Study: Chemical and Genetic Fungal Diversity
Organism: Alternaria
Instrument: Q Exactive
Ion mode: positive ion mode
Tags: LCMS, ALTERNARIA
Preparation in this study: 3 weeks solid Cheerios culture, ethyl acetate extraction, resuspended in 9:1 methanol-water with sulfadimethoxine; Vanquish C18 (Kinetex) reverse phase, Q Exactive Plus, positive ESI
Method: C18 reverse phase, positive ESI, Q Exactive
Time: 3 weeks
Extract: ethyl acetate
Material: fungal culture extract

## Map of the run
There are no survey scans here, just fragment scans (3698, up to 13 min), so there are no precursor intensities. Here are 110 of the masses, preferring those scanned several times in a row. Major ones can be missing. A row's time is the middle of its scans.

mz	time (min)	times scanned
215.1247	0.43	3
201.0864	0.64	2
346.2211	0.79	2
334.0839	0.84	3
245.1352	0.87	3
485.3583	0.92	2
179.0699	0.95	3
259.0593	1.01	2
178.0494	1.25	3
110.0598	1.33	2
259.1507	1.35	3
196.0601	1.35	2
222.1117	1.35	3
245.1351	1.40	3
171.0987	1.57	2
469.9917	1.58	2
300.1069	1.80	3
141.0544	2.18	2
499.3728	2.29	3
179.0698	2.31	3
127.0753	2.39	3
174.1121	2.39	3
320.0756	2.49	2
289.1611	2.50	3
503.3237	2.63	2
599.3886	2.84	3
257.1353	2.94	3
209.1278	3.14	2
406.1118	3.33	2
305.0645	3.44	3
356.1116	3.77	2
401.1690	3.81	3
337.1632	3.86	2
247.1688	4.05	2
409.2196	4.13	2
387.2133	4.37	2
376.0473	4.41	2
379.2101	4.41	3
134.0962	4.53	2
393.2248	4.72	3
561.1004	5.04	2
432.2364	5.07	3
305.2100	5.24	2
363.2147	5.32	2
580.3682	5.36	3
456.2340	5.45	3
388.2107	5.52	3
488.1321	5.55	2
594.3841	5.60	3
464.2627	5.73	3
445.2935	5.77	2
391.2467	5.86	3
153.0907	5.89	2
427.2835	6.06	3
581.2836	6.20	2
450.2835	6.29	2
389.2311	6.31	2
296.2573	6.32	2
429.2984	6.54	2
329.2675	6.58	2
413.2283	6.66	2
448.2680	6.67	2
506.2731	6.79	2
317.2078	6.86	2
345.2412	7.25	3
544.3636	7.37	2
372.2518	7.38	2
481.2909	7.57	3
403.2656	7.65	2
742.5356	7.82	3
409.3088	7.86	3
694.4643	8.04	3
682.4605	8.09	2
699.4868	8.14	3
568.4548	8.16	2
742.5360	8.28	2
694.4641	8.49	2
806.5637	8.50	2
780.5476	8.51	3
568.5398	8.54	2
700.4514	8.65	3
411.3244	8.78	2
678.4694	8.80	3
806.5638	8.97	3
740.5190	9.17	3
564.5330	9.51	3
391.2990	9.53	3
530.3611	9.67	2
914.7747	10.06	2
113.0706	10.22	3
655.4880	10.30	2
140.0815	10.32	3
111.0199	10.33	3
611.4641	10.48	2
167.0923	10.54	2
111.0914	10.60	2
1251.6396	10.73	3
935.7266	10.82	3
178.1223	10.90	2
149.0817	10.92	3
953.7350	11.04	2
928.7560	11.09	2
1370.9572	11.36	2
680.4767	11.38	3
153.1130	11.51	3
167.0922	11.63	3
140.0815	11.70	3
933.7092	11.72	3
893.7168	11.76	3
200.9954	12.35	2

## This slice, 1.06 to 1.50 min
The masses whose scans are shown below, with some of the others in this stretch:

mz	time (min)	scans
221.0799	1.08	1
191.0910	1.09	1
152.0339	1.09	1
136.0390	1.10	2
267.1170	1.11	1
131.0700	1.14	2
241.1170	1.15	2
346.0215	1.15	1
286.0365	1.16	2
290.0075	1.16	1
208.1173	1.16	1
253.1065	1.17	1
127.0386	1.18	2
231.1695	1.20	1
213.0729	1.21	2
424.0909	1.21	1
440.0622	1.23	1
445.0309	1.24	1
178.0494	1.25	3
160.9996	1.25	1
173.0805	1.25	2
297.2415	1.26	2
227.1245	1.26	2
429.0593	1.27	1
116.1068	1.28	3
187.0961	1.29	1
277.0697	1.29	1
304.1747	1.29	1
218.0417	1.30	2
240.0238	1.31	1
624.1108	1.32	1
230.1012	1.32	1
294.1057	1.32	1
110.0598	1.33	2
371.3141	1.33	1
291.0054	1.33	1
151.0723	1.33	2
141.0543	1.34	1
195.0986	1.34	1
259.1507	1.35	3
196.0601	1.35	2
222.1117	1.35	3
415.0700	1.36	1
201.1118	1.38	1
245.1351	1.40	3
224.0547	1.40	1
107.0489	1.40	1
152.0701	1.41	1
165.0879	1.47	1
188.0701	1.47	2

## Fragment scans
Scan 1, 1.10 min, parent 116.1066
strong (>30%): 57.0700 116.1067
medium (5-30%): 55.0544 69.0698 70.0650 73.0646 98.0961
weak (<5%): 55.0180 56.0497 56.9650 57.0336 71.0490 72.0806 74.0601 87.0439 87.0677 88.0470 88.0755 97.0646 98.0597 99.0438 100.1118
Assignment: Ion formula C6H14NO+; adduct and structure open. Estimated probability 1.00.
Fragment ions: m/z 116.1067 C6H14NO+ precursor; m/z 98.0961 C6H12N+ (H2O lost); m/z 88.0755 C4H10NO+ (C2H4 lost); m/z 74.0601 C3H8NO+ (C3H6 lost); m/z 73.0646 C4H9O+ (C2H5N lost); m/z 72.0806 C4H10N+ (C2H4O lost); m/z 71.0490 C4H7O+ (C2H7N lost); m/z 70.0650 C4H8N+ (C2H6O lost); m/z 69.0698 C5H9+ (CH5NO lost); m/z 57.0700 C4H9+ (C2H5NO lost); m/z 57.0336 C3H5O+ (C3H9N lost); m/z 56.0497 C3H6N+ (C3H8O lost); m/z 55.0544 C4H7+ (C2H7NO lost); m/z 55.0180 C3H3O+

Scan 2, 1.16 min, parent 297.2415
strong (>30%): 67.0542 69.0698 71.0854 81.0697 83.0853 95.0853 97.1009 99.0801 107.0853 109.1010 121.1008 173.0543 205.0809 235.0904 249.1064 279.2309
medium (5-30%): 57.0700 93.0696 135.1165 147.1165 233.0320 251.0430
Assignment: Ion formula C18H33O3+; adduct and structure open. Estimated probability 1.00.
Fragment ions: m/z 279.2309 C18H31O2+ (H2O lost); m/z 147.1165 C11H15+; m/z 135.1165 C10H15+; m/z 109.1010 C8H13+; m/z 107.0853 C8H11+; m/z 99.0801 C6H11O+; m/z 97.1009 C7H13+; m/z 95.0853 C7H11+; m/z 93.0696 C7H9+; m/z 83.0853 C6H11+; m/z 81.0697 C6H9+; m/z 71.0854 C5H11+; m/z 69.0698 C5H9+; m/z 67.0542 C5H7+; m/z 57.0700 C4H9+

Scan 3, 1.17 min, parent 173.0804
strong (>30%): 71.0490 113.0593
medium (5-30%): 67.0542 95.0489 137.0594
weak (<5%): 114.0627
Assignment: Ion formula C8H13O4+; adduct and structure open. Estimated probability 0.99.
Fragment ions: m/z 137.0594 C8H9O2+ (2 H2O lost); m/z 113.0593 C6H9O2+ (C2H4O2 lost); m/z 95.0489 C6H7O+ (C2H6O3 lost); m/z 71.0490 C4H7O+; m/z 67.0542 C5H7+

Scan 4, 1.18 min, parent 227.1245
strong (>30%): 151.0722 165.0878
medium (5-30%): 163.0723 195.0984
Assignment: Neutral losses: CH4O to 195.0984. Ranked ion formulas (unconfirmed): C10H20NaO4+ 0.10. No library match.

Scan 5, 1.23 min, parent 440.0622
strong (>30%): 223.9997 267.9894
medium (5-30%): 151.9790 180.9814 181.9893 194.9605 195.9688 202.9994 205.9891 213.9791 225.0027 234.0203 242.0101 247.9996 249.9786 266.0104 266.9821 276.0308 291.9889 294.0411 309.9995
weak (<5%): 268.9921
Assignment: No confident formula. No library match.

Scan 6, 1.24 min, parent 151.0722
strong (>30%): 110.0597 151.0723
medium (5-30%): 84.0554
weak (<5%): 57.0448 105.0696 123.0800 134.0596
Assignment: Ion formula C7H12NaO2+; adduct and structure open. This ion alone may not settle the call.

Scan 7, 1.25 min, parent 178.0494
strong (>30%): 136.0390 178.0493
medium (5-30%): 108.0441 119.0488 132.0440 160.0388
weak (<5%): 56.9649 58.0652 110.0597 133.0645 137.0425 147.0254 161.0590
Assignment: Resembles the [M+H]+ spectrum of N-Acetyl Mesalazine (CC(=O)Nc1ccc(O)c(C(=O)O)c1, m/z 196.0604); the precursor differs by -H2O. Ion formula C9H8NO3+. The scaffold is a hypothesis.
Fragment ions: m/z 178.0493 C9H8NO3+ precursor; m/z 160.0388 C9H6NO2+ (H2O lost); m/z 136.0390 C7H6NO2+ (C2H2O lost); m/z 132.0440 C8H6NO+ (CH2O2 lost); m/z 108.0441 C6H6NO+ (C3H2O2 lost)

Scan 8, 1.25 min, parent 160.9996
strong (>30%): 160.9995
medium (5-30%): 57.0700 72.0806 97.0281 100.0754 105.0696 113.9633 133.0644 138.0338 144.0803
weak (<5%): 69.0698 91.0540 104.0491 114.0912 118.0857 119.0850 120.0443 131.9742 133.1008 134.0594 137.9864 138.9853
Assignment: Fragments with one fitting formula: 97.0281 C5H5O2+. No confident formula. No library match.

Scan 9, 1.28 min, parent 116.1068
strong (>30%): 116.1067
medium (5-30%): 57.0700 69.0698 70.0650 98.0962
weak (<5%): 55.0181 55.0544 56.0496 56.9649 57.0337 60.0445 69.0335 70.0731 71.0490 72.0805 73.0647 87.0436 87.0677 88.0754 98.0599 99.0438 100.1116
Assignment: Ion formula C6H14NO+; adduct and structure open. Estimated probability 1.00.
Fragment ions: m/z 116.1067 C6H14NO+ precursor; m/z 98.0962 C6H12N+ (H2O lost); m/z 88.0754 C4H10NO+ (C2H4 lost); m/z 73.0647 C4H9O+ (C2H5N lost); m/z 72.0805 C4H10N+ (C2H4O lost); m/z 71.0490 C4H7O+ (C2H7N lost); m/z 70.0650 C4H8N+ (C2H6O lost); m/z 69.0698 C5H9+ (CH5NO lost); m/z 60.0445 C2H6NO+ (C4H8 lost); m/z 57.0700 C4H9+ (C2H5NO lost); m/z 57.0337 C3H5O+ (C3H9N lost); m/z 56.0496 C3H6N+ (C3H8O lost); m/z 55.0544 C4H7+ (C2H7NO lost); m/z 55.0181 C3H3O+

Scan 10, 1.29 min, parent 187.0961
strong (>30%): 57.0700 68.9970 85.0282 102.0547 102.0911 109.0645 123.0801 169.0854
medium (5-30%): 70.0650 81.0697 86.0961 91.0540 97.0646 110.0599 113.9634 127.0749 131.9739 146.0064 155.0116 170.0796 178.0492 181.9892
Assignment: Neutral losses: H2O to 169.0854, C2H4O2 to 127.0749, CH2O2 + H2O to 123.0801. Fragments with one fitting formula: 127.0749 C7H11O2+, 123.0801 C8H11O+, 110.0599 C6H8NO+, 109.0645 C7H9O+, 97.0646 C6H9O+, 85.0282 C4H5O2+, 81.0697 C6H9+, 70.0650 C4H8N+, 57.0700 C4H9+. No confident formula. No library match.

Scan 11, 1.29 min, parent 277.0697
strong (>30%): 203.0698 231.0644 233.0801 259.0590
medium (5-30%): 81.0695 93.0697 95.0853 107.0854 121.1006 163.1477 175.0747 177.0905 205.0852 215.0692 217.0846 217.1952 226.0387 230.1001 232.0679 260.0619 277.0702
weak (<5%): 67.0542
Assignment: Likely formula C14H12O6 ([M+H]+, ion C14H13O6+). Estimated probability 0.95.
Fragment ions: m/z 277.0702 C14H13O6+ precursor; m/z 259.0590 C14H11O5+ (H2O lost); m/z 233.0801 C13H13O4+ (CO2 lost); m/z 231.0644 C13H11O4+ (CH2O2 lost); m/z 215.0692 C13H11O3+ (CH2O3 lost); m/z 205.0852 C12H13O3+ (C2O3 lost); m/z 203.0698 C12H11O3+ (C2H2O3 lost); m/z 177.0905 C11H13O2+ (C3O4 lost); m/z 175.0747 C11H11O2+; m/z 93.0697 C7H9+; m/z 81.0695 C6H9+; m/z 67.0542 C5H7+

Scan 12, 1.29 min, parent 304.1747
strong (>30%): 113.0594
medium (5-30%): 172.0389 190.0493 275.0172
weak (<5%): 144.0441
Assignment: [M+NH4]+ of C14H22O6, probably C=C(C)C(=O)OCCOCCOCCOC(=O)C(=C)C. Estimated probability 0.71. Class: Carboxylic acids and derivatives.
Fragment ions: m/z 113.0594 C6H9O2+ (*CCOC(=O)C(=C)C)
Chance of each structure for C14H22O6 [M+NH4]+: C=C(C)C(=O)OCCOCCOCCOC(=O)C(=C)C (0.71); something else (0.29)

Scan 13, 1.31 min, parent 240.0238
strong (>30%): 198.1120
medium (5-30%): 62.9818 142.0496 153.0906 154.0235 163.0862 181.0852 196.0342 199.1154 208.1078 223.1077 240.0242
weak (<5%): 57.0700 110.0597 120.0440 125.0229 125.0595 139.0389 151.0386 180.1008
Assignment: Neutral losses: CO2 to 196.0342. No confident formula. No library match.

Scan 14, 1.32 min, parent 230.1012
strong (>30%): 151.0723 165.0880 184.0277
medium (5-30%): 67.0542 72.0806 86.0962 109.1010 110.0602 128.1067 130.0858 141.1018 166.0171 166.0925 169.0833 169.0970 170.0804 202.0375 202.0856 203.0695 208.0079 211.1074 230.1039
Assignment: Ion formula C10H16NO5+; adduct and structure open. A better scan would help confirm this. Some main peaks are unassigned, so the spectrum may be mixed.

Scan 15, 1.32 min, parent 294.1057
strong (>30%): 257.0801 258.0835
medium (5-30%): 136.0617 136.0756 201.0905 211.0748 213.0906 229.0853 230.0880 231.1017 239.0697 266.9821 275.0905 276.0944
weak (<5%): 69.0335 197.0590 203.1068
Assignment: Fragments with one fitting formula: 136.0756 C8H10NO+, 136.0617 C5H6N5+. No confident formula. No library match.

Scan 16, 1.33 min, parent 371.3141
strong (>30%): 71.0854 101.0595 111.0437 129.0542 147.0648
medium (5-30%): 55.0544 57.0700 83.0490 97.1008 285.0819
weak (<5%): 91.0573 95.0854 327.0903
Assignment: Formula C22H42O4, ion [M+H]+. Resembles Di(2-ethylhexyl) adipate (CCCCC(CC)COC(=O)CCCCC(=O)OCC(CC)CCCC) but not peak for peak; possibly an isomer. Belongs to Lipids and lipid-like molecules > Fatty Acyls.
Fragment ions: m/z 147.0648 C6H11O4+; m/z 129.0542 C6H9O3+; m/z 111.0437 C6H7O2+; m/z 101.0595 C5H9O2+; m/z 83.0490 C5H7O+; m/z 71.0854 C5H11+; m/z 57.0700 C4H9+; m/z 55.0544 C4H7+

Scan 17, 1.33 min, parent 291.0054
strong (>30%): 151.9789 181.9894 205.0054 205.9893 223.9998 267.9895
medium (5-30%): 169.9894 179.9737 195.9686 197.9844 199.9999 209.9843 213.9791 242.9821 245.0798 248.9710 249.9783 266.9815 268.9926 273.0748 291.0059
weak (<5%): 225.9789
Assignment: Probably not a sample metabolite as such: iron adduct ion, FeC11H11N2O4+. Estimated probability 0.90.

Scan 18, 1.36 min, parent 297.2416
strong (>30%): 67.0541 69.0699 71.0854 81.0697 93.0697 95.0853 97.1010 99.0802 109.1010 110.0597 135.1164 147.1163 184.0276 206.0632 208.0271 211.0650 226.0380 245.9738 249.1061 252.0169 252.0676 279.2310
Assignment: Ion formula C18H33O3+; adduct and structure open. Estimated probability 1.00.
Fragment ions: m/z 279.2310 C18H31O2+ (H2O lost); m/z 147.1163 C11H15+; m/z 135.1164 C10H15+; m/z 109.1010 C8H13+; m/z 99.0802 C6H11O+; m/z 97.1010 C7H13+; m/z 95.0853 C7H11+; m/z 93.0697 C7H9+; m/z 81.0697 C6H9+; m/z 71.0854 C5H11+; m/z 69.0699 C5H9+; m/z 67.0541 C5H7+

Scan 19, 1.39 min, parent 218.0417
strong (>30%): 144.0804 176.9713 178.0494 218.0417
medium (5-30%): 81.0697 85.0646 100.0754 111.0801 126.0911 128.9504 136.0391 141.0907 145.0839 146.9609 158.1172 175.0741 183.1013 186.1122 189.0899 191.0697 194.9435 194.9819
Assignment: Likely formula C9H9NO4 ([M+Na]+, ion C9H9NNaO4+).

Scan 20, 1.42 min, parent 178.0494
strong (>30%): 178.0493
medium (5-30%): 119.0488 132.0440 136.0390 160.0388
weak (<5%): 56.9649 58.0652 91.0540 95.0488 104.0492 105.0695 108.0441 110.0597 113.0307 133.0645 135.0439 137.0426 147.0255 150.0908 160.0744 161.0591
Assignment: Appears at about the same time as scan 19, and the two masses fit one molecule, C9H9NO4, as [M+Na]+ there and [M+H-H2O]+ here. The ion is then C9H8NO3+.
Fragment ions: m/z 178.0493 C9H8NO3+ precursor; m/z 160.0388 C9H6NO2+ (H2O lost); m/z 136.0390 C7H6NO2+ (C2H2O lost); m/z 135.0439 C8H7O2+ (HNCO lost); m/z 132.0440 C8H6NO+ (CH2O2 lost); m/z 119.0488 C8H7O+ (CHNO2 lost); m/z 108.0441 C6H6NO+ (C3H2O2 lost); m/z 104.0492 C7H6N+ (C2H2O3 lost); m/z 95.0488 C6H7O+ (C3HNO2 lost); m/z 91.0540 C7H7+ (C2HNO3 lost)

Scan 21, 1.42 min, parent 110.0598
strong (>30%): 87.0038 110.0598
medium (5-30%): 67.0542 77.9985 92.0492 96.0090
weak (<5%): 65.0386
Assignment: Likely formula C6H7NO ([M+H]+, ion C6H8NO+). Some main peaks are unassigned, so the spectrum may be mixed.

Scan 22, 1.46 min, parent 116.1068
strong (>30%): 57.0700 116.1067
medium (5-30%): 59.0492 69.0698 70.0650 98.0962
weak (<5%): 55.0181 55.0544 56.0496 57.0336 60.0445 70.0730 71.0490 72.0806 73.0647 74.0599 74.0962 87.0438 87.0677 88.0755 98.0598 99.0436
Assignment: Ion formula C6H14NO+; adduct and structure open. Estimated probability 1.00.
Fragment ions: m/z 116.1067 C6H14NO+ precursor; m/z 98.0962 C6H12N+ (H2O lost); m/z 88.0755 C4H10NO+ (C2H4 lost); m/z 74.0962 C4H12N+ (C2H2O lost); m/z 74.0599 C3H8NO+ (C3H6 lost); m/z 73.0647 C4H9O+ (C2H5N lost); m/z 72.0806 C4H10N+ (C2H4O lost); m/z 71.0490 C4H7O+ (C2H7N lost); m/z 70.0650 C4H8N+ (C2H6O lost); m/z 69.0698 C5H9+ (CH5NO lost); m/z 60.0445 C2H6NO+ (C4H8 lost); m/z 59.0492 C3H7O+ (C3H7N lost); m/z 57.0700 C4H9+ (C2H5NO lost); m/z 57.0336 C3H5O+ (C3H9N lost); m/z 56.0496 C3H6N+ (C3H8O lost); m/z 55.0544 C4H7+ (C2H7NO lost); m/z 55.0181 C3H3O+

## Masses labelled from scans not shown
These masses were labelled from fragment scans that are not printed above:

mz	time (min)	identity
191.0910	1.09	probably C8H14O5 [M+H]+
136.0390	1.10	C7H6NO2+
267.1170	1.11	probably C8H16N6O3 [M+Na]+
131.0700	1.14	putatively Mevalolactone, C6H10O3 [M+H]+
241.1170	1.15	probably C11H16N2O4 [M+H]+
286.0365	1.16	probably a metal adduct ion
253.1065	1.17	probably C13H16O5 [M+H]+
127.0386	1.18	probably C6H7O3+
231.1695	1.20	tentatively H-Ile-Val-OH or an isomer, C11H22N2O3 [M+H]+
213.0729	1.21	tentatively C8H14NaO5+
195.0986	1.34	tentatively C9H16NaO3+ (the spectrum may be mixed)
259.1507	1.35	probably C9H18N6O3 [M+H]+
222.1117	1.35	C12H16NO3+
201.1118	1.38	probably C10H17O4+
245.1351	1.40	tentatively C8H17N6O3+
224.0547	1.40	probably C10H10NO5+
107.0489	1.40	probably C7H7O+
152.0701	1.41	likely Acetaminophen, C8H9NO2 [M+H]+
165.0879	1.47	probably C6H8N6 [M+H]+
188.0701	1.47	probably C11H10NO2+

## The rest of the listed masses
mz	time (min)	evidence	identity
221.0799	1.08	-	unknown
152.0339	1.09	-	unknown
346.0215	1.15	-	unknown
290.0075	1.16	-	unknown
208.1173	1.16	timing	probably [M+NH4]+ of the molecule that gives 191.0910 (C8H14O5)
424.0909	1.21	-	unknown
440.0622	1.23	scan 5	unknown
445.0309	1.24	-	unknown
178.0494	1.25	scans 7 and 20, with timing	probably [M+H-H2O]+ of the molecule that gives 218.0417 (C9H9NO4)
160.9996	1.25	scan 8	unknown
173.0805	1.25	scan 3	C8H13O4+
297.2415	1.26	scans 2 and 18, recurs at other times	C18H33O3+ (perhaps background, or a peak's tail)
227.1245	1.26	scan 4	unknown
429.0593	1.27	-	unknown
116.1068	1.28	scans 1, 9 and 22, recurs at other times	C6H14NO+ (perhaps background, or a peak's tail)
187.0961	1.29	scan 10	unknown
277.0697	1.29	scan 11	probably C14H12O6 [M+H]+
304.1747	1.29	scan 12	likely C=C(C)C(=O)OCCOCCOCCOC(=O)C(=C)C, C14H22O6 [M+NH4]+, usually a lab contaminant
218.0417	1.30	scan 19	probably C9H9NO4 [M+Na]+
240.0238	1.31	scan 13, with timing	probably [M+2Na-H]+ of the molecule that gives 218.0417 (C9H9NO4)
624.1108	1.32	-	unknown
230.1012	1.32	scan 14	probably C10H16NO5+ (the spectrum may be mixed)
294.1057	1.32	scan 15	unknown
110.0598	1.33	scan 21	probably C6H7NO [M+H]+ (the spectrum may be mixed)
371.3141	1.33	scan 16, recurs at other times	tentatively Di(2-ethylhexyl) adipate or an isomer, C22H42O4 [M+H]+, usually a lab contaminant (perhaps background, or a peak's tail)
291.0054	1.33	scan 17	probably an iron adduct ion
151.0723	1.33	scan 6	probably C7H12NaO2+
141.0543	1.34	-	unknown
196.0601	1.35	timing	probably [M+H]+ of the molecule that gives 218.0417 (C9H9NO4)
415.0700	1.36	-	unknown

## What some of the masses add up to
- At 1.09 min, 2 masses probably come from one molecule, C8H14O5: 191.0910 [M+H]+ and 208.1173 [M+NH4]+.
- At 1.30 min, 4 masses probably come from one molecule, C9H9NO4: 218.0417 [M+Na]+, 196.0601 [M+H]+, 178.0494 [M+H-H2O]+ and 240.0238 [M+2Na-H]+.